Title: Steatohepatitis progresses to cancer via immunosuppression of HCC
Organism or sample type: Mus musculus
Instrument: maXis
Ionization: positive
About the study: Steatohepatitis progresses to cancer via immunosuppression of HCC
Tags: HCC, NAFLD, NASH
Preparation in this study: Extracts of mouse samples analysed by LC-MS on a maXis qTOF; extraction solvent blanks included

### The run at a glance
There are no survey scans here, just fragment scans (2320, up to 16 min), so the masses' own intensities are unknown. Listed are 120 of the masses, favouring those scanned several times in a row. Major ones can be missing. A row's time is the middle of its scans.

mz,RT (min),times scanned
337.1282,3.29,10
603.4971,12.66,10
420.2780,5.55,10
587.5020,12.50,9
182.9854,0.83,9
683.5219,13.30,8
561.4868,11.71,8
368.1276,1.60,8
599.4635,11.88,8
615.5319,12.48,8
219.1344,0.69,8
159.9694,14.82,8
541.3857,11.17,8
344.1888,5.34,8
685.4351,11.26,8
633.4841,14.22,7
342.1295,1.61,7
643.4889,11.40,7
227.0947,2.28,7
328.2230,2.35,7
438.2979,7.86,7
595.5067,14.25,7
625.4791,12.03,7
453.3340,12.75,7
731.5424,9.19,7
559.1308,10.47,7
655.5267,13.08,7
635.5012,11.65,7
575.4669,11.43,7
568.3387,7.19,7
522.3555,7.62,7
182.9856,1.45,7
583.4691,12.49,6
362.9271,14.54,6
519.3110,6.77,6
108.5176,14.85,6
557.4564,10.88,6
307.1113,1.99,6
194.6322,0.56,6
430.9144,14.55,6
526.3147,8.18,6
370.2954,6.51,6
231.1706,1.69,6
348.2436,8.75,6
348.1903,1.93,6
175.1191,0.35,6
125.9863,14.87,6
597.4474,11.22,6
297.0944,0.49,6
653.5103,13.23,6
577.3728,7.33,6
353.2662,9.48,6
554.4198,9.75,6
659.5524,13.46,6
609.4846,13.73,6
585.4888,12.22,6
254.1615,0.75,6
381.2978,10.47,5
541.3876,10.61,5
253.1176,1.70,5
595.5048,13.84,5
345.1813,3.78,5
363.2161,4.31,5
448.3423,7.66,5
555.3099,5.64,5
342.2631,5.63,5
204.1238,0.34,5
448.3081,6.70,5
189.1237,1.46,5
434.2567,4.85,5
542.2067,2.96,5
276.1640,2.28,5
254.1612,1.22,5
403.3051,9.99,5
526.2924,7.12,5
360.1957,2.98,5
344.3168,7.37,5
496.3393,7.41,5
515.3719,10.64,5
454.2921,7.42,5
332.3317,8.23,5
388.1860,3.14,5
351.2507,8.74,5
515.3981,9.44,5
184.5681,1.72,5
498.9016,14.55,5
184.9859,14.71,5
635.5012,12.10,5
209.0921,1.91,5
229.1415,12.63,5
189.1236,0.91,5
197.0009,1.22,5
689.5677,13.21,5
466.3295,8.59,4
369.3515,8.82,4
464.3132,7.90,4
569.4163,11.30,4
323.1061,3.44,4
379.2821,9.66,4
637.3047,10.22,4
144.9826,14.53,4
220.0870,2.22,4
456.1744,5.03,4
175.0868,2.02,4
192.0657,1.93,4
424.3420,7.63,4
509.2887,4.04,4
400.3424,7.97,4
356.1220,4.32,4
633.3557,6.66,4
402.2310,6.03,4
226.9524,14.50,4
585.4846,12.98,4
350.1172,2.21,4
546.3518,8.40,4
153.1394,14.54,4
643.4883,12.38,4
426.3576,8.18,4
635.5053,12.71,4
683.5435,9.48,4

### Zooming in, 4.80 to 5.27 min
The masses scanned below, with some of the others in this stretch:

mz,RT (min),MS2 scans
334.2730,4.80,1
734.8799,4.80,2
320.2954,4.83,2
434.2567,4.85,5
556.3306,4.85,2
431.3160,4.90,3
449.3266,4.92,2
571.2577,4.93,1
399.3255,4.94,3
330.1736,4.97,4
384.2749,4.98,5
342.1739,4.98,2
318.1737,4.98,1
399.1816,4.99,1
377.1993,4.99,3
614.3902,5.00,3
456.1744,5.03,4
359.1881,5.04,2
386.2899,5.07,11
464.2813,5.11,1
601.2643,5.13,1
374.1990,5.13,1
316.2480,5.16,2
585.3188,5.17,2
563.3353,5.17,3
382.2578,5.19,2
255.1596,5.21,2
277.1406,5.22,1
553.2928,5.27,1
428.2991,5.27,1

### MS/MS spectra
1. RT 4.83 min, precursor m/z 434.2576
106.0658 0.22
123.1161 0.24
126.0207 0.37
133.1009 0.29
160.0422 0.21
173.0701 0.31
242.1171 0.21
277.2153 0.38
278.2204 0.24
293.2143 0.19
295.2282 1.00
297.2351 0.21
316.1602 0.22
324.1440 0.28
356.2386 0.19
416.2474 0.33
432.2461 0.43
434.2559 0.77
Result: Mass differences fit H2O to 416.2474. By mass alone: 106.0658 C7H8N+.

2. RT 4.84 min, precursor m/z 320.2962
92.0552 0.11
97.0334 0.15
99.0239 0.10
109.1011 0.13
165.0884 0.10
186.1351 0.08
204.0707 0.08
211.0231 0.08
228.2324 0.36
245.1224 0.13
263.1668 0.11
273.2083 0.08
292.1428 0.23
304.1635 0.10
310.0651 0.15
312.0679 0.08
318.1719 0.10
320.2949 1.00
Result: Best ion formula, uncertain: C21H38NO+. A better scan would help confirm this.

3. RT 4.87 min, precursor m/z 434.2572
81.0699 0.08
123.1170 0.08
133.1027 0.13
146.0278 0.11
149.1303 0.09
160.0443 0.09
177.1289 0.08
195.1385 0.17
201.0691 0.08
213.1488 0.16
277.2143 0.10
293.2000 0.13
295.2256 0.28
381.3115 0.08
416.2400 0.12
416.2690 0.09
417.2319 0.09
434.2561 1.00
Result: Mass differences fit NH3 to 417.2319. By mass alone: 123.1170 C9H15+.

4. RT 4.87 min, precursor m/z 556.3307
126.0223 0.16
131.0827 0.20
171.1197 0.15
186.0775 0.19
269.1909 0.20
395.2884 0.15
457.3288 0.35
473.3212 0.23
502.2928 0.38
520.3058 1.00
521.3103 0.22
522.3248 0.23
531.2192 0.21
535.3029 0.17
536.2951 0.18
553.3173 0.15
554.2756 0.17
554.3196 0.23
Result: Ion C29H50NO7S+, likely [M+H]+ of C29H49NO7S; structure open. Likely class: Steroids and steroid derivatives. A better scan would help confirm this.
Fragment ions: 126.0223 C2H8NO3S+ | 171.1197 C10H19S+ | 186.0775 C8H12NO4+ | 457.3288 C29H45O4+ | 473.3212 C29H45O5+ | 502.2928 C29H44NO4S+ | 520.3058 C29H46NO5S+

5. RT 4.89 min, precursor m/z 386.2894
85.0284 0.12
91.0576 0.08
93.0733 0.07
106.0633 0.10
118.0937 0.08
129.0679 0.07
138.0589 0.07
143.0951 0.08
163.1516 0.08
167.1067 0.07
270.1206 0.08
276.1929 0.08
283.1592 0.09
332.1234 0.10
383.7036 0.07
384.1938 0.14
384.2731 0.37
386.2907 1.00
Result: Best ion formula, uncertain: C21H40NO5+. A better scan would help confirm this.

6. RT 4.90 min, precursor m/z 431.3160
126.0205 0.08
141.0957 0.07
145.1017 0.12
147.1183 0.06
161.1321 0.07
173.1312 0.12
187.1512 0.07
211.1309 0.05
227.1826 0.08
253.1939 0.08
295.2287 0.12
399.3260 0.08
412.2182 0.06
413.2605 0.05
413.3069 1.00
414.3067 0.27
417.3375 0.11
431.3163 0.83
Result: The ion is C27H43O4+.
Fragment ions: 145.1017 C11H13+ | 147.1183 C11H15+ | 161.1321 C12H17+ | 173.1312 C13H17+ | 211.1309 C12H19O3+ | 253.1939 C19H25+ | 295.2287 C18H31O3+ | 413.3069 C27H41O3+ | 431.3163 precursor

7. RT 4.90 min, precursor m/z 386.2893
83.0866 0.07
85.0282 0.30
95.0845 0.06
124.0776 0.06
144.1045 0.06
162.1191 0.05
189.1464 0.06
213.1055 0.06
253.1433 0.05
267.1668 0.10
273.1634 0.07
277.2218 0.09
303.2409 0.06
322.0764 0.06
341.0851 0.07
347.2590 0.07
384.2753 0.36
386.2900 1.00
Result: Best ion formula, uncertain: C21H40NO5+. A better scan would help confirm this.

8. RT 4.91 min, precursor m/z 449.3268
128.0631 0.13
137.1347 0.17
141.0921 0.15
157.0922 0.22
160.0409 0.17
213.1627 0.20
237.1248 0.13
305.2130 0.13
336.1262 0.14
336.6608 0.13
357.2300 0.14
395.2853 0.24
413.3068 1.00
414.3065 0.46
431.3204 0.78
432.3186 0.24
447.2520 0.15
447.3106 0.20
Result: Best ion formula, uncertain: C27H45O5+.

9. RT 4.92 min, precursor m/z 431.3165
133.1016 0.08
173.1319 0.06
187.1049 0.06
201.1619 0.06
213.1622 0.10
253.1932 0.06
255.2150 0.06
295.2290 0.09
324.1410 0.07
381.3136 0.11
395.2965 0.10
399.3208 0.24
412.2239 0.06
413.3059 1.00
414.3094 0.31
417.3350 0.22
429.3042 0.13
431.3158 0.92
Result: The ion is C27H43O4+.
Fragment ions: 133.1016 C10H13+ | 173.1319 C13H17+ | 201.1619 C15H21+ | 213.1622 C16H21+ | 253.1932 C19H25+ | 295.2290 C18H31O3+ | 395.2965 C27H39O2+ | 413.3059 C27H41O3+ | 431.3158 precursor

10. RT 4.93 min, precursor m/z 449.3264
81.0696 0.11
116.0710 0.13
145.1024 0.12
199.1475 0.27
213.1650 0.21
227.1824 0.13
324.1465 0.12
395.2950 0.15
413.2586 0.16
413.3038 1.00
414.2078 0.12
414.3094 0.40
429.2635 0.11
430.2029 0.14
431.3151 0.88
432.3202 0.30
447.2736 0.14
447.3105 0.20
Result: Best ion formula, uncertain: C27H45O5+.
Fragment ions: 81.0696 C6H9+ | 145.1024 C11H13+ | 199.1475 C15H19+ | 213.1650 C16H21+ | 395.2950 C27H39O2+ | 413.3038 C27H41O3+ | 431.3151 C27H43O4+

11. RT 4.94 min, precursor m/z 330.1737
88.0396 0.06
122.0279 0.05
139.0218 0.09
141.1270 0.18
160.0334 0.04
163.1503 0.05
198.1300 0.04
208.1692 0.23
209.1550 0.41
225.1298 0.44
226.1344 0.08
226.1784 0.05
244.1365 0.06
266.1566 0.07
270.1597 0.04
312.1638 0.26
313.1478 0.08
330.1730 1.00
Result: Ion C16H28NO4S+, likely [M+H]+ of C16H27NO4S; structure open. Likely class: Carboxylic acids and derivatives.
Fragment ions: 88.0396 C3H6NO2+ | 122.0279 C3H8NO2S+ | 139.0218 C7H7OS+ | 141.1270 C9H17O+ | 198.1300 C11H20NS+ | 208.1692 C13H22NO+ | 209.1550 C13H21O2+ | 225.1298 C13H21OS+ | 226.1784 C13H24NO2+ | 244.1365 C12H22NO2S+ | 266.1566 C15H24NOS+ | 312.1638 C16H26NO3S+ | 313.1478 C16H25O4S+ | 330.1730 precursor

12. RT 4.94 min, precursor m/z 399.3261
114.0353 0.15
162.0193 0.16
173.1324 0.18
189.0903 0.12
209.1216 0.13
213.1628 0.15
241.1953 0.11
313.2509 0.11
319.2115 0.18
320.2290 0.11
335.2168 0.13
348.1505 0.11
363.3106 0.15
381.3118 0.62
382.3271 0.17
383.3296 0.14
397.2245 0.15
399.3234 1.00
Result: Best ion formula, uncertain: C27H43O2+.

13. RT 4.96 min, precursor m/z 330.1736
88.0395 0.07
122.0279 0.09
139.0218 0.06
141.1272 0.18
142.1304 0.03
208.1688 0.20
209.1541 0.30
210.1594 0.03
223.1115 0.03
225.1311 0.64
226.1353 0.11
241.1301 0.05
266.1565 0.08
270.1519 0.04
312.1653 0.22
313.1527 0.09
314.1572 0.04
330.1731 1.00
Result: Ion C16H28NO4S+, likely [M+H]+ of C16H27NO4S; structure open. Likely class: Carboxylic acids and derivatives.
Fragment ions: 88.0395 C3H6NO2+ | 122.0279 C3H8NO2S+ | 139.0218 C7H7OS+ | 141.1272 C9H17O+ | 208.1688 C13H22NO+ | 209.1541 C13H21O2+ | 225.1311 C13H21OS+ | 266.1565 C15H24NOS+ | 270.1519 C14H24NO2S+ | 312.1653 C16H26NO3S+ | 330.1731 precursor

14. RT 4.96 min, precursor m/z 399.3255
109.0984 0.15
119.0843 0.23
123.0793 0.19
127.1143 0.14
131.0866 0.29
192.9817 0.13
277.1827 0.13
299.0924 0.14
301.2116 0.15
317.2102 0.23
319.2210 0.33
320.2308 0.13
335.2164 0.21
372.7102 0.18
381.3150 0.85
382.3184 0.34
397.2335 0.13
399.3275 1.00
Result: Best ion formula, uncertain: C27H43O2+. Some main peaks are unassigned, so the spectrum may be mixed.

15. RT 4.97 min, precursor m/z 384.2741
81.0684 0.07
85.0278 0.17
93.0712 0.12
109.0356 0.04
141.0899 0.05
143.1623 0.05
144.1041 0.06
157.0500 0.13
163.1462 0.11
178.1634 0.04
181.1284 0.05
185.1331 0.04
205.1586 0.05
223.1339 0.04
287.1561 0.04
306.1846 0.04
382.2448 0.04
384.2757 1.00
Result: Best ion formula, uncertain: C21H38NO5+. Likely class: Fatty Acyls.
Fragment ions: 81.0684 C6H9+ | 85.0278 C4H5O2+ | 93.0712 C7H9+ | 141.0899 C8H13O2+ | 157.0500 C7H9O4+ | 163.1462 C12H19+ | 185.1331 C14H17+ | 205.1586 C14H21O+ | 223.1339 C13H19O3+ | 384.2757 precursor

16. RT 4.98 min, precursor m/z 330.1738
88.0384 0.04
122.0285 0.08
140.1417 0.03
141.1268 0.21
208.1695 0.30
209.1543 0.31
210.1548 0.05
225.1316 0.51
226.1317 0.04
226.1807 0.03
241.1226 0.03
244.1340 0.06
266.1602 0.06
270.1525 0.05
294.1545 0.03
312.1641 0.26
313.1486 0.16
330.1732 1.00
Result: Ion C16H28NO4S+, likely [M+H]+ of C16H27NO4S; structure open. Likely class: Carboxylic acids and derivatives.
Fragment ions: 88.0384 C3H6NO2+ | 122.0285 C3H8NO2S+ | 140.1417 C9H18N+ | 141.1268 C9H17O+ | 208.1695 C13H22NO+ | 209.1543 C13H21O2+ | 225.1316 C13H21OS+ | 226.1807 C13H24NO2+ | 270.1525 C14H24NO2S+ | 294.1545 C16H24NO2S+ | 312.1641 C16H26NO3S+ | 313.1486 C16H25O4S+ | 330.1732 precursor

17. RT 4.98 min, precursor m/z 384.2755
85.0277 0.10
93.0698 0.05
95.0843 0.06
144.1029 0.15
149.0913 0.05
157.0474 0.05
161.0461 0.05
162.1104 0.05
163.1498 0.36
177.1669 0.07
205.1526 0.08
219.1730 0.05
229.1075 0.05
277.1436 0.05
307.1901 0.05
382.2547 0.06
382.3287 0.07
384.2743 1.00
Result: Best ion formula, uncertain: C21H38NO5+.

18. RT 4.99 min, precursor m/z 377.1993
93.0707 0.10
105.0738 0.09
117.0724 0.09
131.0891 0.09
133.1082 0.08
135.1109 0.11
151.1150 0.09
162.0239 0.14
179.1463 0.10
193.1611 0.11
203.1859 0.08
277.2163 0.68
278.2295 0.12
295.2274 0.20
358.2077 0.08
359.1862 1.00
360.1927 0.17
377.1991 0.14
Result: Tentatively CNCC(O)c1ccc(Cl)c(C(=O)NCC23CC4CC(CC(C4)C2)C3)c1 (C21H29ClN2O2, [M+H]+). A better scan would help confirm this.
Fragment ions: 93.0707 C7H9+ | 277.2163 C18H29O2+ | 359.1862 C21H28ClN2O+ | 377.1991 precursor
Candidates for C21H29ClN2O2 [M+H]+, with the chance of each: CNCC(O)c1ccc(Cl)c(C(=O)NCC23CC4CC(CC(C4)C2)C3)c1 59% | other 41%

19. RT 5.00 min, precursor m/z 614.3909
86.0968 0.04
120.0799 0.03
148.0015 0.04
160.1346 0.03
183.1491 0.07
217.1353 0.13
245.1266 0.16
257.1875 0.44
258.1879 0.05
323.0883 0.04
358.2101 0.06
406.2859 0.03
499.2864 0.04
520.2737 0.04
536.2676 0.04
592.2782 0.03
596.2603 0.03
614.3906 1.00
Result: By mass alone: 160.1346 C8H18NO2+, 86.0968 C5H12N+.

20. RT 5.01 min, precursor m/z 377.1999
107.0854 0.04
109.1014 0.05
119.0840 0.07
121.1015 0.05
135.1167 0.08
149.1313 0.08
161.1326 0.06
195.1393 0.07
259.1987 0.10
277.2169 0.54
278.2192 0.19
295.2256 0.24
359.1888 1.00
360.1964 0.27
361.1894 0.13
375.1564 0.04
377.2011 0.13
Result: Tentatively CNCC(O)c1ccc(Cl)c(C(=O)NCC23CC4CC(CC(C4)C2)C3)c1 (C21H29ClN2O2, [M+H]+). A better scan would help confirm this.
Fragment ions: 107.0854 C8H11+ | 109.1014 C8H13+ | 119.0840 C9H11+ | 121.1015 C9H13+ | 135.1167 C10H15+ | 149.1313 C11H17+ | 161.1326 C12H17+ | 195.1393 C12H19O2+ | 277.2169 C18H29O2+ | 359.1888 C21H28ClN2O+ | 377.2011 precursor
Candidates for C21H29ClN2O2 [M+H]+, with the chance of each: CNCC(O)c1ccc(Cl)c(C(=O)NCC23CC4CC(CC(C4)C2)C3)c1 59% | other 41%

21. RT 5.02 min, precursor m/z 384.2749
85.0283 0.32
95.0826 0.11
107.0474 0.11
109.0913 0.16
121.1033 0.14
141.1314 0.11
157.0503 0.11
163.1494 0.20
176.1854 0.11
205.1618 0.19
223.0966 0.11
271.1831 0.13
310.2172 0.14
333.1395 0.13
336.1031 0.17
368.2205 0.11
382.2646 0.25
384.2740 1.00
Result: Best ion formula, uncertain: C21H38NO5+.

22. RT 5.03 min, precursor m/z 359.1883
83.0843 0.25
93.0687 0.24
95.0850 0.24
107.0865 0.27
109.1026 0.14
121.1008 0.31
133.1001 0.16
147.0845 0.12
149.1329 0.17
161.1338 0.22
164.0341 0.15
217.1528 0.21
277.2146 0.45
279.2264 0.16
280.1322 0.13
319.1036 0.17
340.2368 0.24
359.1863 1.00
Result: Best ion formula, uncertain: C21H27O5+. This spectrum alone may not be enough to confirm it.

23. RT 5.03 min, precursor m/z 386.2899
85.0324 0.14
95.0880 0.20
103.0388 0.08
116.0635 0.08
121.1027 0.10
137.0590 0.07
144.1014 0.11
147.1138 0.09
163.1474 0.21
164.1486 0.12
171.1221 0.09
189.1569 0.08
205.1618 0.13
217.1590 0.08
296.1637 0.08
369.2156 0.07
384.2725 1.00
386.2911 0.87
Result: Best ion formula, uncertain: C21H40NO5+.

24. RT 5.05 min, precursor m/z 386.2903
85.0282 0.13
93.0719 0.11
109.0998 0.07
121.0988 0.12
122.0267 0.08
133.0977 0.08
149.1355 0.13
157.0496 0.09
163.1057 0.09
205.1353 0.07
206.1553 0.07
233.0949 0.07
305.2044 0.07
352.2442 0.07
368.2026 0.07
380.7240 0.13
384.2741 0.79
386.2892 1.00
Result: Best ion formula, uncertain: C21H40NO5+.

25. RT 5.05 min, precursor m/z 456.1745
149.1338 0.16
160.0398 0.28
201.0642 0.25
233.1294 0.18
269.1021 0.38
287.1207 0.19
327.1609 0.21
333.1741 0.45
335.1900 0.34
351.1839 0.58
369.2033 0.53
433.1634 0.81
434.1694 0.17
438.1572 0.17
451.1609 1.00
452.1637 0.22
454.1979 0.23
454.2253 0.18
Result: By mass alone: 149.1338 C11H17+.

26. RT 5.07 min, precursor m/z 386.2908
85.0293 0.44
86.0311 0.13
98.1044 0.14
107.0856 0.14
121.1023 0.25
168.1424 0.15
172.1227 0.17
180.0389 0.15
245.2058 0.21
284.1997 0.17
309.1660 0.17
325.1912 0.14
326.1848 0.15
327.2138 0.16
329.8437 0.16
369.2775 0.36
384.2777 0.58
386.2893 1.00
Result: Best ion formula, uncertain: C21H40NO5+. A better scan would help confirm this.

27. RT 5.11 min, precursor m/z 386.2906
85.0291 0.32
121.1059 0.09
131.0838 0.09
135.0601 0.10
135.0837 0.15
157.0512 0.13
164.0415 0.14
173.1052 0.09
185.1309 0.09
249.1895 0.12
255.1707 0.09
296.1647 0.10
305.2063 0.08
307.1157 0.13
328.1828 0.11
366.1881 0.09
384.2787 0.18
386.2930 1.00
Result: The ion is C21H40NO5+. A better scan would help confirm this.

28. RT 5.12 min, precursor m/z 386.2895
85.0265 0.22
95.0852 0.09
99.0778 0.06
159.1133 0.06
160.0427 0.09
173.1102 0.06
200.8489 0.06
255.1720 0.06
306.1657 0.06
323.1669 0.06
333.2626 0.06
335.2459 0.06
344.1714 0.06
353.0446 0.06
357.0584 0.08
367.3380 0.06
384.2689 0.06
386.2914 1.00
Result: The ion is C21H40NO5+. A better scan would help confirm this.

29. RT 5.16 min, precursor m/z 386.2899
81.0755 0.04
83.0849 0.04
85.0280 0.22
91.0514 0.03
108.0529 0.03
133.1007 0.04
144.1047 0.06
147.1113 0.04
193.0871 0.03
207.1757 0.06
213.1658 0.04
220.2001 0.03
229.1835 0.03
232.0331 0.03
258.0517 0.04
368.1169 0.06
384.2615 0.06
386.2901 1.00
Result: Best ion formula, uncertain: C21H40NO5+.

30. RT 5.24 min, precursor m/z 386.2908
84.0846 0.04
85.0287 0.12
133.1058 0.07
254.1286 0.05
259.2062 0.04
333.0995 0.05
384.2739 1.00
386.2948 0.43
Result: The ion is C21H40NO5+. A better scan would help confirm this.

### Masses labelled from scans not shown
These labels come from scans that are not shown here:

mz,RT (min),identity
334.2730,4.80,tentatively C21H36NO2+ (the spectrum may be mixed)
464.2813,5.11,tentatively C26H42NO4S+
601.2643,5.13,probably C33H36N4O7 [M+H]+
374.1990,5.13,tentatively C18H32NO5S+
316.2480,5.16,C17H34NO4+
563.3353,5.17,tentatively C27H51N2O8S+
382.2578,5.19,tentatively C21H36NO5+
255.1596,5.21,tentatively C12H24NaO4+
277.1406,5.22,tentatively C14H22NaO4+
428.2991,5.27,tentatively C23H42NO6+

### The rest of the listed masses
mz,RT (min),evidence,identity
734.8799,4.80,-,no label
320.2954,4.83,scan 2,tentatively C21H38NO+
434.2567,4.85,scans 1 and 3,no label
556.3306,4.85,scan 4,probably C29H49NO7S [M+H]+
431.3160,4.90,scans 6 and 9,C27H43O4+
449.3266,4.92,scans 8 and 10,tentatively C27H45O5+
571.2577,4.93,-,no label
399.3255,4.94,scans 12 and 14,tentatively C27H43O2+
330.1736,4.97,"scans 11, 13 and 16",probably C16H27NO4S [M+H]+
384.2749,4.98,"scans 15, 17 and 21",tentatively C21H38NO5+
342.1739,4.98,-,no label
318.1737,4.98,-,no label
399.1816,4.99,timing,probably [M+Na]+ of the molecule that gives 377.1993 (C21H29ClN2O2)
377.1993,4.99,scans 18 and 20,"tentatively CNCC(O)c1ccc(Cl)c(C(=O)NCC23CC4CC(CC(C4)C2)C3)c1, C21H29ClN2O2 [M+H]+"
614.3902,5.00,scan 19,no label
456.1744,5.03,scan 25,no label
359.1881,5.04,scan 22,tentatively C21H27O5+
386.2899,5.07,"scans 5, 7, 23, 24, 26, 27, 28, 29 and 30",tentatively C21H40NO5+
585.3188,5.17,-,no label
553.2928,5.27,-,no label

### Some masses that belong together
- At 4.99 min, 2 masses probably come from one molecule, tentatively CNCC(O)c1ccc(Cl)c(C(=O)NCC23CC4CC(CC(C4)C2)C3)c1 (C21H29ClN2O2): 377.1993 [M+H]+ and 399.1816 [M+Na]+.